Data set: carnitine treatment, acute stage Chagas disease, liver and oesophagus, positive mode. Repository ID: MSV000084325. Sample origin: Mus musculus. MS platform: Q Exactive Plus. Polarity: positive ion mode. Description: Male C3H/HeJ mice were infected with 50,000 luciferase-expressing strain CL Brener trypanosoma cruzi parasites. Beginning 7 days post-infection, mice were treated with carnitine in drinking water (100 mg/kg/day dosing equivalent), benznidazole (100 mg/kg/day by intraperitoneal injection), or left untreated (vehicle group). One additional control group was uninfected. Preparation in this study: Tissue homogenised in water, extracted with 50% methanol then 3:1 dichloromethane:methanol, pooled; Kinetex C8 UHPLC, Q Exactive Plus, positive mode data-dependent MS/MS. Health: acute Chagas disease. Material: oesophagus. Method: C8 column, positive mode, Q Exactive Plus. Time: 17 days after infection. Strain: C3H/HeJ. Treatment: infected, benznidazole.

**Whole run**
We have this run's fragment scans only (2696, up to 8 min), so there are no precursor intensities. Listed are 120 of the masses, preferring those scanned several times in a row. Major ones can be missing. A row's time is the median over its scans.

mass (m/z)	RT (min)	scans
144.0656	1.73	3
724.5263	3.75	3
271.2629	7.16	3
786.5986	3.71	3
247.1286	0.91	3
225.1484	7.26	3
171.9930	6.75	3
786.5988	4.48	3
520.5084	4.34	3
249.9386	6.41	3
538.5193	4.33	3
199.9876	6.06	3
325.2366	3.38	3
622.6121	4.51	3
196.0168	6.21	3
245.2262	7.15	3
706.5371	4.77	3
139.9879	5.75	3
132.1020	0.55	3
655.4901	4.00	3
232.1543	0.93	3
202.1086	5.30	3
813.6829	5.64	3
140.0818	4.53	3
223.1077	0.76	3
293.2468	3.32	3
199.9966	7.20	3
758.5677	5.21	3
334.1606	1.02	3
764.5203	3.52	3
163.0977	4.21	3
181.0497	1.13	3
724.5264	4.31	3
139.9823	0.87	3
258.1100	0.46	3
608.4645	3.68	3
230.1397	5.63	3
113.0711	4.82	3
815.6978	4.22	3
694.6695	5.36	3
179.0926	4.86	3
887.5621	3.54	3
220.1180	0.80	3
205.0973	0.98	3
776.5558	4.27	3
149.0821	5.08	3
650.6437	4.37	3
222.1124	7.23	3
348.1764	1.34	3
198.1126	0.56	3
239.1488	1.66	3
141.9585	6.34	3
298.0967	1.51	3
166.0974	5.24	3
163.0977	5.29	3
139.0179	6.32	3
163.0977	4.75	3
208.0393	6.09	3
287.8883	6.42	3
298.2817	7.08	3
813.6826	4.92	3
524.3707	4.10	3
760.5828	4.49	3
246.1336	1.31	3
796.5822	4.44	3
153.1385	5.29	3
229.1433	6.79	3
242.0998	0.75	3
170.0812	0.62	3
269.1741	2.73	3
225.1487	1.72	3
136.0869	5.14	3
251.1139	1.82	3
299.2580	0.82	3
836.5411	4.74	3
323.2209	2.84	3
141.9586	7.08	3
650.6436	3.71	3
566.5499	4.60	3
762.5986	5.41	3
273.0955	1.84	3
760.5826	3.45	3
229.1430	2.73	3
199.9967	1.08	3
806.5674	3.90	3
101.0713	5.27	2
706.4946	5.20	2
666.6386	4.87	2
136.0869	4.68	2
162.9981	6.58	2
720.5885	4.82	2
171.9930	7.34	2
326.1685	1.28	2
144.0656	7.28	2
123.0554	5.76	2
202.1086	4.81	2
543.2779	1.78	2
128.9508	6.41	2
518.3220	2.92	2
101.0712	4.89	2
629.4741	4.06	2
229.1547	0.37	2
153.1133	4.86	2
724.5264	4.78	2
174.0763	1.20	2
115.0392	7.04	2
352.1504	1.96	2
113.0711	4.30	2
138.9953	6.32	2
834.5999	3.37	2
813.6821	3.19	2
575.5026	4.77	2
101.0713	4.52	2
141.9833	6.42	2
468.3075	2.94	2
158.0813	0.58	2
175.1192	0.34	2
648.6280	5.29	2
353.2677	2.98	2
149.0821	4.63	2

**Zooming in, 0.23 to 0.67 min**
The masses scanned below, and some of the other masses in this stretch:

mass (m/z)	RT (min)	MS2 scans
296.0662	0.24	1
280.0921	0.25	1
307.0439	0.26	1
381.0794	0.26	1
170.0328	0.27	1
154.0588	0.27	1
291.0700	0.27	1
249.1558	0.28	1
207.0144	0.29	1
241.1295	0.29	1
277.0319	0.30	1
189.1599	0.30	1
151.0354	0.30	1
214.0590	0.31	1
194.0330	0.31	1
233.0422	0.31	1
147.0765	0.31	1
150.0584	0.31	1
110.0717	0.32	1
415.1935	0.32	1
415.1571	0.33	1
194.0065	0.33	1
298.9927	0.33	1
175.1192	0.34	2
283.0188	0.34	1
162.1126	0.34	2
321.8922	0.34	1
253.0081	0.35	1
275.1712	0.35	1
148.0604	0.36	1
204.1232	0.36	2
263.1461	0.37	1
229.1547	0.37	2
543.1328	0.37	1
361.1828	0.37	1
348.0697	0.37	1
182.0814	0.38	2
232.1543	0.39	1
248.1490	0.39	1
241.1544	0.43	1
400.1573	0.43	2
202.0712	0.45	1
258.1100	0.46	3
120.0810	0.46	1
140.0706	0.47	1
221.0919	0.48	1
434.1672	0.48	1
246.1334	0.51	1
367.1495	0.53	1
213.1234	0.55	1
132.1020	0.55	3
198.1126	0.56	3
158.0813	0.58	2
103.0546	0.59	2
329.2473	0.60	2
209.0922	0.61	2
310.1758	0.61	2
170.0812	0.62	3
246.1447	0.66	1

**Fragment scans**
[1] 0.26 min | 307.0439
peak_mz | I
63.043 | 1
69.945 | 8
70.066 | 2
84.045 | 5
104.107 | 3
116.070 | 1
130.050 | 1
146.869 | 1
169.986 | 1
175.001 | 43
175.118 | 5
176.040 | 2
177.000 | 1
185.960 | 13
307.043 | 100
Tentatively Inosine, O=c1nc[nH]c2c1ncn2C1OC(CO)C(O)C1O (C10H12N4O5, [M+K]+). Another ion of the same compound would help confirm this.
Assigned peaks: 70.066 = C4H8N+ | 84.045 = C4H6NO+ | 175.001 = C5H4KN4O+ | 307.043 = C10H12KN4O5+ precursor

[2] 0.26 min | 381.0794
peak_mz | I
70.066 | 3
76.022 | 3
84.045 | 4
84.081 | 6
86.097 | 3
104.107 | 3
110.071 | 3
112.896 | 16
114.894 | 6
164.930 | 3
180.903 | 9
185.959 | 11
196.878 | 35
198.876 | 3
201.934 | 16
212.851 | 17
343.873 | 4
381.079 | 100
Likely inorganic or metal-containing ion.

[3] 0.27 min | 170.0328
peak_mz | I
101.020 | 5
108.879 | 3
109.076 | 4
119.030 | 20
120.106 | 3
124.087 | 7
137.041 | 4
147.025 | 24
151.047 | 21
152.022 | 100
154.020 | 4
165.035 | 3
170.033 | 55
Ion formula probably C4H9KN3O2+. Another ion of the same compound would help confirm this.
Assigned peaks: 152.022 = C4H7KN3O+ | 170.033 = C4H9KN3O2+ precursor

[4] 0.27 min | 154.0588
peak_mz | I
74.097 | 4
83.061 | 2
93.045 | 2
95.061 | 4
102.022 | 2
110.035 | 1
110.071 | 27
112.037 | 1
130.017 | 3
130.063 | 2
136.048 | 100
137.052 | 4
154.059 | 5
Tentatively Creatine, CN(CC(=O)O)C(=N)N (C4H9N3O2, [M+Na]+). Another ion of the same compound would help confirm this.
Assigned peaks: 136.048 = C4H7N3NaO+ | 154.059 = C4H9N3NaO2+ precursor

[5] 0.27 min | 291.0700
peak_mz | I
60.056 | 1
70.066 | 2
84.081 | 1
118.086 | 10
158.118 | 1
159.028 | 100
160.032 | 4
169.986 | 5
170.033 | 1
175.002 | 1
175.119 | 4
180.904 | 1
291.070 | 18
Appears at about the same time as scan 1, and together they fit one molecule, C10H12N4O5, as [M+K]+ there and [M+Na]+ here. [M+Na]+ of C10H12N4O5, probably Inosine, O=c1nc[nH]c2c1ncn2C1OC(CO)C(O)C1O. Likely class: Purine nucleosides.
Assigned peaks: 159.028 = C5H4N4NaO+ | 291.070 = C10H12N4NaO5+ precursor
Structure candidates for C10H12N4O5 [M+Na]+, most likely first: Inosine, O=c1nc[nH]c2c1ncn2C1OC(CO)C(O)C1O, p=0.73 | Allopurinol riboside, OCC1OC(n2ncc3c(O)ncnc32)C(O)C1O, p=0.04 | other, p=0.23

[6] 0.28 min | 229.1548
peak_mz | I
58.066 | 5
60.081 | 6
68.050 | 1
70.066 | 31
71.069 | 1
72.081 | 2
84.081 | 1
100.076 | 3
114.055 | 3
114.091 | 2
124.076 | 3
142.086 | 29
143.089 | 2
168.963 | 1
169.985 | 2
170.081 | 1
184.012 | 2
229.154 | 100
Tentatively Tmap, CC(C(=O)N1CCCC1C(=O)[O-])[N+](C)(C)C (C11H21N2O3, [M]+). Likely class: Carboxylic acids and derivatives.
Assigned peaks: 58.066 = C3H8N+ | 60.081 = C3H10N+ | 70.066 = C4H8N+ | 72.081 = C4H10N+ | 84.081 = C5H10N+ | 100.076 = C5H10NO+ | 114.055 = C5H8NO2+ | 114.091 = C6H12NO+ | 124.076 = C7H10NO+ | 142.086 = C7H12NO2+ | 229.154 = C11H21N2O3+ precursor
Structure candidates for C11H20N2O3 [M]+, most likely first: Tmap, CC(C(=O)N1CCCC1C(=O)[O-])[N+](C)(C)C, p=0.69 | other, p=0.31

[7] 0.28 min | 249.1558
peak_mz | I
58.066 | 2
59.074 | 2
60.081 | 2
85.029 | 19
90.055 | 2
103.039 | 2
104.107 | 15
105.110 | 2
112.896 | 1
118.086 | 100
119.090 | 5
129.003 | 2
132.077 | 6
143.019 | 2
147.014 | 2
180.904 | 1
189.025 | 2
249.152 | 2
Small ions: 118.086 C5H12NO2+, 104.107 C5H14NO+, 85.029 C4H5O2+. Possible markers: 85.029 (the acylcarnitine marker).

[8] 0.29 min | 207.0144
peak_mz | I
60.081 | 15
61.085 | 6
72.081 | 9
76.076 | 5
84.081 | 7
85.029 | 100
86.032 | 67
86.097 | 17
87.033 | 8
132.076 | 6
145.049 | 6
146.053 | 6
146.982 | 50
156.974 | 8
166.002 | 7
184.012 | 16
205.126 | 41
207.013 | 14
No confident match or formula.

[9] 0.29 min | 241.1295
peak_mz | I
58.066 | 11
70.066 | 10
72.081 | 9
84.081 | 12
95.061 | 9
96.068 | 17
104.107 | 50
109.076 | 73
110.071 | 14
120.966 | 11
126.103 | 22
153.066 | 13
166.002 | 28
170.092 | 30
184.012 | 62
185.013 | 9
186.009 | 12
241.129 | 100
[M+H]+ of C10H16N4O3, probably Anserine, Cn1cncc1CC(NC(=O)CCN)C(=O)O. Likely class: Peptidomimetics.
Assigned peaks: 58.066 = C3H8N+ | 70.066 = C4H8N+ | 72.081 = C4H10N+ | 84.081 = C5H10N+ | 95.061 = C5H7N2+ (*Cc1cncn1C) | 104.107 = C5H14NO+ | 109.076 = C6H9N2+ | 110.071 = C5H8N3+ histidine immonium | 126.103 = C6H12N3+ | 153.066 = C7H9N2O2+ (*C(Cc1cncn1C)C(=O)O) | 170.092 = C7H12N3O2+ (*NC(Cc1cncn1C)C(=O)O) | 241.129 = C10H17N4O3+ precursor
Structure candidates for C10H16N4O3 [M+H]+, most likely first: Anserine, Cn1cncc1CC(NC(=O)CCN)C(=O)O, p=0.83 | Balenine, Cn1cnc(CC(NC(=O)CCN)C(=O)O)c1, p=0.03 | other, p=0.14

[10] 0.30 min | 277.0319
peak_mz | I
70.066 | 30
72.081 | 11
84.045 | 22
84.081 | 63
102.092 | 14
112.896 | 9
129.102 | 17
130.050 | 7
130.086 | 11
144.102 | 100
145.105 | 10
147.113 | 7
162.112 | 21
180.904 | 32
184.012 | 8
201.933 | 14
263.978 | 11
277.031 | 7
Small ions: 130.050 C5H8NO3+, 84.045 C4H6NO+, 72.081 C4H10N+, 70.066 C4H8N+. Possible markers: 84.045 (glutamate or glutamine fragment), 70.066 (proline immonium).

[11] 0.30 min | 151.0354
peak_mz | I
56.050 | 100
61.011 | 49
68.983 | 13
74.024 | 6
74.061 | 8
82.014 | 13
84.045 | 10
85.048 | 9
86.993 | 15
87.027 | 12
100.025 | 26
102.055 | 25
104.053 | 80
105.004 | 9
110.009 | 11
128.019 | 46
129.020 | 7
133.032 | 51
Small ions: 84.045 C4H6NO+, 74.024 C2H4NO2+.

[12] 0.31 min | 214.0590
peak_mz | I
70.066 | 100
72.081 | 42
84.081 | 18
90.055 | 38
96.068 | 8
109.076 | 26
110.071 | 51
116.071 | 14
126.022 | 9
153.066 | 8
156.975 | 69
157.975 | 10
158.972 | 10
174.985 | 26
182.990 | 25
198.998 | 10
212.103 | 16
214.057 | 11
Ion formula probably C6H13KN3O3+. The call may need more than this one scan.
Assigned peaks: 70.066 = C4H8N+ | 72.081 = C4H10N+ | 84.081 = C5H10N+ | 90.055 = C3H8NO2+ | 109.076 = C6H9N2+ | 110.071 = C5H8N3+ | 116.071 = C5H10NO2+ | 214.057 = C6H13KN3O3+ precursor
Structure candidates for C6H13N3O3 [M+K]+, most likely first: Citrulline, NC(=O)NCCCC(N)C(=O)O, p=0.53 | other, p=0.47

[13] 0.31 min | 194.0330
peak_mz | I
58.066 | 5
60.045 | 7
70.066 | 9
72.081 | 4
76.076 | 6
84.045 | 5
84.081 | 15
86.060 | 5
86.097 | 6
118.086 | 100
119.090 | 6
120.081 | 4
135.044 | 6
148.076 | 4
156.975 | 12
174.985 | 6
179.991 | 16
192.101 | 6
Small ions: 86.060 C4H8NO+, 84.045 C4H6NO+, 60.045 C2H6NO+.

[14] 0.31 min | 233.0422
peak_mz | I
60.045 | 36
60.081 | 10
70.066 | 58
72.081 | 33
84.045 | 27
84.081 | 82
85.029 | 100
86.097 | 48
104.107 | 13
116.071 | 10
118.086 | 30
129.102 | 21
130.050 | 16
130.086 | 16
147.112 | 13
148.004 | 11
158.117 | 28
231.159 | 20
Small ions: 130.050 C5H8NO3+, 116.071 C5H10NO2+, 85.029 C4H5O2+, 84.081 C5H10N+, 84.045 C4H6NO+, 72.081 C4H10N+, 70.066 C4H8N+, 60.045 C2H6NO+. Possible markers: 85.029 (the acylcarnitine marker), 84.081 (lysine or pipecolate immonium), 84.045 (glutamate or glutamine fragment).

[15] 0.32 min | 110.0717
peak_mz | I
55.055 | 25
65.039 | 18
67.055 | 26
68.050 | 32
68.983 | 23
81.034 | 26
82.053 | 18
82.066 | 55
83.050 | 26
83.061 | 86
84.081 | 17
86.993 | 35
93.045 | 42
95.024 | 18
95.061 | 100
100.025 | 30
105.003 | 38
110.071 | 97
C5H8N3+; most likely C5H7N3 as [M+H]+. No structure assigned.

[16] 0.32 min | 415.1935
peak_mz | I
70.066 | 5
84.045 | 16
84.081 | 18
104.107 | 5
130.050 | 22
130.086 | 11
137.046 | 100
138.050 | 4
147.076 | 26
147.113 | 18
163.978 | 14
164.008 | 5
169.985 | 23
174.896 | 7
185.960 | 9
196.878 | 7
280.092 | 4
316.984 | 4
Small ions: 147.113 C6H15N2O2+, 147.076 C5H11N2O3+, 130.050 C5H8NO3+, 84.081 C5H10N+, 84.045 C4H6NO+, 70.066 C4H8N+. Possible markers: 84.081 (lysine or pipecolate immonium), 84.045 (glutamate or glutamine fragment).

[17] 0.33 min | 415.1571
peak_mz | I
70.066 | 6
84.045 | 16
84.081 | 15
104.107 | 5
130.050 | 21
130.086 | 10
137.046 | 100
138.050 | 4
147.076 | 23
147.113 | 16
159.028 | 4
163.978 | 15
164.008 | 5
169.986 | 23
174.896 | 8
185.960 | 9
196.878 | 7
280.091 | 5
Small ions: 147.113 C6H15N2O2+, 147.076 C5H11N2O3+, 130.050 C5H8NO3+, 84.081 C5H10N+, 84.045 C4H6NO+, 70.066 C4H8N+. Possible markers: 84.081 (lysine or pipecolate immonium), 84.045 (glutamate or glutamine fragment).

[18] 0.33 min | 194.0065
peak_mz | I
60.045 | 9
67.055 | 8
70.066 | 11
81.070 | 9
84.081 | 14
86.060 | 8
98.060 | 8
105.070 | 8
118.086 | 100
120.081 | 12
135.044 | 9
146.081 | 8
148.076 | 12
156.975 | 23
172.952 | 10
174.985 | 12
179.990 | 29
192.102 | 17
Not annotated.

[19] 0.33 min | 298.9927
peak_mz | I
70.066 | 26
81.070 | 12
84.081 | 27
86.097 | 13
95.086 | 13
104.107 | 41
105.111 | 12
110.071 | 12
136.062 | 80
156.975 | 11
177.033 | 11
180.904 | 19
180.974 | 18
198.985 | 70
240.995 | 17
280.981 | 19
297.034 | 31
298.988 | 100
Small ions: 95.086 C7H11+, 86.097 C5H12N+, 84.081 C5H10N+, 81.070 C6H9+, 70.066 C4H8N+. Possible markers: 86.097 (leucine or isoleucine immonium), 84.081 (lysine or pipecolate immonium), 70.066 (proline immonium).

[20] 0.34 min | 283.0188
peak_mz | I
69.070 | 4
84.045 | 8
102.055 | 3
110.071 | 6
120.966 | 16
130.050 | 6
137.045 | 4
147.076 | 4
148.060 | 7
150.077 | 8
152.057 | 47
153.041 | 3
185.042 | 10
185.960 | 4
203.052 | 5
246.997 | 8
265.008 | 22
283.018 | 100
C6H13NaO9P+; most likely C6H13O9P as [M+Na]+. No structure assigned.

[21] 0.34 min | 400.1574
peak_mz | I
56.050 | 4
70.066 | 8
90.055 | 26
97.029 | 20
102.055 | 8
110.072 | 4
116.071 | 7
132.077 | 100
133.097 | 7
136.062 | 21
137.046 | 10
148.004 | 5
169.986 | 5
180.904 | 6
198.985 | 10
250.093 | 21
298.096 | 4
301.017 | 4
Small ions: 133.097 C5H13N2O2+, 116.071 C5H10NO2+, 102.055 C4H8NO2+, 97.029 C5H5O2+, 90.055 C3H8NO2+, 70.066 C4H8N+.

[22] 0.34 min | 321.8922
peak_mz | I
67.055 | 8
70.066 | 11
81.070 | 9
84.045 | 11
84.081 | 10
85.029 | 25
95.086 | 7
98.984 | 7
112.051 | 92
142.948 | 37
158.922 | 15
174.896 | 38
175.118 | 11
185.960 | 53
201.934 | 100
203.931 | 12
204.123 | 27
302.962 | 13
Likely inorganic or metal-containing ion.

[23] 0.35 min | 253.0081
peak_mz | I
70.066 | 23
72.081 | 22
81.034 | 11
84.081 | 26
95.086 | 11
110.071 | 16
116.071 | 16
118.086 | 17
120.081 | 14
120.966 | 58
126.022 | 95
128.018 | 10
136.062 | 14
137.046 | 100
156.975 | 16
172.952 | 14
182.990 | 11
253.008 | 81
Mass differences fit C5H8O4 to 120.966.

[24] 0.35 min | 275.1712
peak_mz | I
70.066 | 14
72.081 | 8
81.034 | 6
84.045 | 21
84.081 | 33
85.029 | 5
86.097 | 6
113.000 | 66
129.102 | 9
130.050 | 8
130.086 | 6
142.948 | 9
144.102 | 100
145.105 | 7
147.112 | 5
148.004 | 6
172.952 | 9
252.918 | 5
Ion formula probably C11H23N4O4+. Likely class: Carboxylic acids and derivatives.
Assigned peaks: 70.066 = C4H8N+ | 72.081 = C4H10N+ | 81.034 = C5H5O+ | 84.045 = C4H6NO+ | 84.081 = C5H10N+ | 85.029 = C4H5O2+ | 86.097 = C5H12N+ | 129.102 = C6H13N2O+ | 130.050 = C5H8NO3+ | 130.086 = C6H12NO2+ | 144.102 = C7H14NO2+ | 147.112 = C6H15N2O2+

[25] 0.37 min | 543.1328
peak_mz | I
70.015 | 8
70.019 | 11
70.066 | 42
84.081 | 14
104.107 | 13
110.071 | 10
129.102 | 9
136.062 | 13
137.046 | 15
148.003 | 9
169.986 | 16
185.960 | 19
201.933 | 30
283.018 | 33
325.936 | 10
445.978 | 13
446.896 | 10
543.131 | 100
Small ions: 110.071 C5H8N3+, 104.107 C5H14NO+, 84.081 C5H10N+, 70.066 C4H8N+. Possible markers: 110.071 (histidine immonium), 104.107 (choline), 84.081 (lysine or pipecolate immonium).

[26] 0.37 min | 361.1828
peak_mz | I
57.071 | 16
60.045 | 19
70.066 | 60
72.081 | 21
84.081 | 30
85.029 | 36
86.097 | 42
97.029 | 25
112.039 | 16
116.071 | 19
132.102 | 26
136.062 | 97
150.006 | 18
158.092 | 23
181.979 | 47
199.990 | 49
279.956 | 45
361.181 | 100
Small ions: 158.092 C6H12N3O2+, 116.071 C5H10NO2+, 112.039 C5H6NO2+, 97.029 C5H5O2+, 86.097 C5H12N+, 85.029 C4H5O2+, 84.081 C5H10N+, 72.081 C4H10N+, 70.066 C4H8N+, 60.045 C2H6NO+, 57.071 C4H9+. Possible markers: 86.097 (leucine or isoleucine immonium), 84.081 (lysine or pipecolate immonium), 70.066 (proline immonium).

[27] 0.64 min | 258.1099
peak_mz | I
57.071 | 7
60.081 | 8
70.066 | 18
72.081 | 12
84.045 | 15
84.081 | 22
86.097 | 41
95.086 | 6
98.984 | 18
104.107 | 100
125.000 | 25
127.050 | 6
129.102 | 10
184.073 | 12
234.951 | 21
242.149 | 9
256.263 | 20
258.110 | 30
Tentative formulas, best first: C8H21NO6P+ 0.51. The first would be C8H20NO6P as [M+H]+. If C8H21NO6P+: fragment formulas: 184.073 C5H15NO4P+, 125.000 C2H6O4P+, 104.107 C5H14NO+, 98.984 H4O4P+, 95.086 C7H11+, 86.097 C5H12N+, 84.081 C5H10N+, 84.045 C4H6NO+, 72.081 C4H10N+, 70.066 C4H8N+, 60.081 C3H10N+, 57.071 C4H9+. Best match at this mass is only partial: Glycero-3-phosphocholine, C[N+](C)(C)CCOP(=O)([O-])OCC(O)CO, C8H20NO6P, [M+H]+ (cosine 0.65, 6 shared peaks).

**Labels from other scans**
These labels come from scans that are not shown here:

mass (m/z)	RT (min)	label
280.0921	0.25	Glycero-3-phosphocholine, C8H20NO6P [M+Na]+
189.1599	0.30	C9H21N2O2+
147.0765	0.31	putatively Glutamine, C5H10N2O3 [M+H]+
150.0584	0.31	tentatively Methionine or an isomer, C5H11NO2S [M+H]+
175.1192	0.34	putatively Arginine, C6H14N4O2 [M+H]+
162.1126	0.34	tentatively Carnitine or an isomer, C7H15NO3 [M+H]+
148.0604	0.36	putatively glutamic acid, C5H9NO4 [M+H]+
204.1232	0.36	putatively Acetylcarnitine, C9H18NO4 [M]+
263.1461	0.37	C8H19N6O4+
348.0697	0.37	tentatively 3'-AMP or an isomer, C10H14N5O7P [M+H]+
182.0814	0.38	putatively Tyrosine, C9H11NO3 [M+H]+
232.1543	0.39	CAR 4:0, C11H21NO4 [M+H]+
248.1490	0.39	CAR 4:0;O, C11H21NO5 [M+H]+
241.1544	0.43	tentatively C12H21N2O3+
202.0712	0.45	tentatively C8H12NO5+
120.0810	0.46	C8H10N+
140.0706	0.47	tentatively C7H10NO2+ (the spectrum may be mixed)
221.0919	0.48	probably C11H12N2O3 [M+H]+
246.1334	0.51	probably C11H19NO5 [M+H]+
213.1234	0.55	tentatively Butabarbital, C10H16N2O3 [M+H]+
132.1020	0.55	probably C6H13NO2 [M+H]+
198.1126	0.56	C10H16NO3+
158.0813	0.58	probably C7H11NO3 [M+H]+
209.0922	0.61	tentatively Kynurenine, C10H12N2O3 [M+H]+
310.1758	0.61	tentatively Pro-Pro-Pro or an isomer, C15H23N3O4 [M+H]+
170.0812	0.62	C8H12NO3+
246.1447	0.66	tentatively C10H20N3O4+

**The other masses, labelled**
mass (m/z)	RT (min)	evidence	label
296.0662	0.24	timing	probably [M+K]+ of the molecule that gives 280.0921 (Glycero-3-phosphocholine)
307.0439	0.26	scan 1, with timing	probably [M+K]+ of the molecule that gives 291.0700 (likely Inosine)
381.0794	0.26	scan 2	probably an inorganic or metal-containing ion
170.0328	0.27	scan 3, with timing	probably [M+K]+ of the molecule that gives 154.0588 (tentatively Creatine)
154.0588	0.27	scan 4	tentatively Creatine, C4H9N3O2 [M+Na]+
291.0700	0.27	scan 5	likely Inosine, C10H12N4O5 [M+Na]+
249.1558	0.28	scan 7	no label
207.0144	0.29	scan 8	no label
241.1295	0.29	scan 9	likely Anserine, C10H16N4O3 [M+H]+
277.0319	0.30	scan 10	no label
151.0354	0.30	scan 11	no label
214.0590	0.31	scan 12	tentatively C6H13KN3O3+
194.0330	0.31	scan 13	no label
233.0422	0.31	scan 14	no label
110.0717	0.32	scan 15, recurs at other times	probably C5H7N3 [M+H]+ (perhaps background, or a peak's tail)
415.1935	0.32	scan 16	no label
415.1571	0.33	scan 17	no label
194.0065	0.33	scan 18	no label
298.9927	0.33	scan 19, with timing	probably [M+K]+ of the molecule that gives 283.0188 (C6H13O9P)
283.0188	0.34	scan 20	probably C6H13O9P [M+Na]+
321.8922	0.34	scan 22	probably an inorganic or metal-containing ion
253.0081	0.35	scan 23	no label
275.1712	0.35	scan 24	tentatively C11H23N4O4+
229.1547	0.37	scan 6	tentatively Tmap, C11H21N2O3 [M]+
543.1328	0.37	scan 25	no label
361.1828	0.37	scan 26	no label
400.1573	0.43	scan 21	no label
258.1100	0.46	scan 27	no label
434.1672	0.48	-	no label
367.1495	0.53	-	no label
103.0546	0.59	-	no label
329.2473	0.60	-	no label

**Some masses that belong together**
- At 0.25 min, 2 masses probably come from one molecule, Glycero-3-phosphocholine (C8H20NO6P): 280.0921 [M+Na]+ and 296.0662 [M+K]+.
- At 0.27 min, 2 masses probably come from one molecule, tentatively Creatine (C4H9N3O2): 154.0588 [M+Na]+ and 170.0328 [M+K]+.
- At 0.27 min, 2 masses probably come from one molecule, likely Inosine (C10H12N4O5): 291.0700 [M+Na]+ and 307.0439 [M+K]+.
- At 0.34 min, 2 masses probably come from one molecule, C6H13O9P: 283.0188 [M+Na]+ and 298.9927 [M+K]+.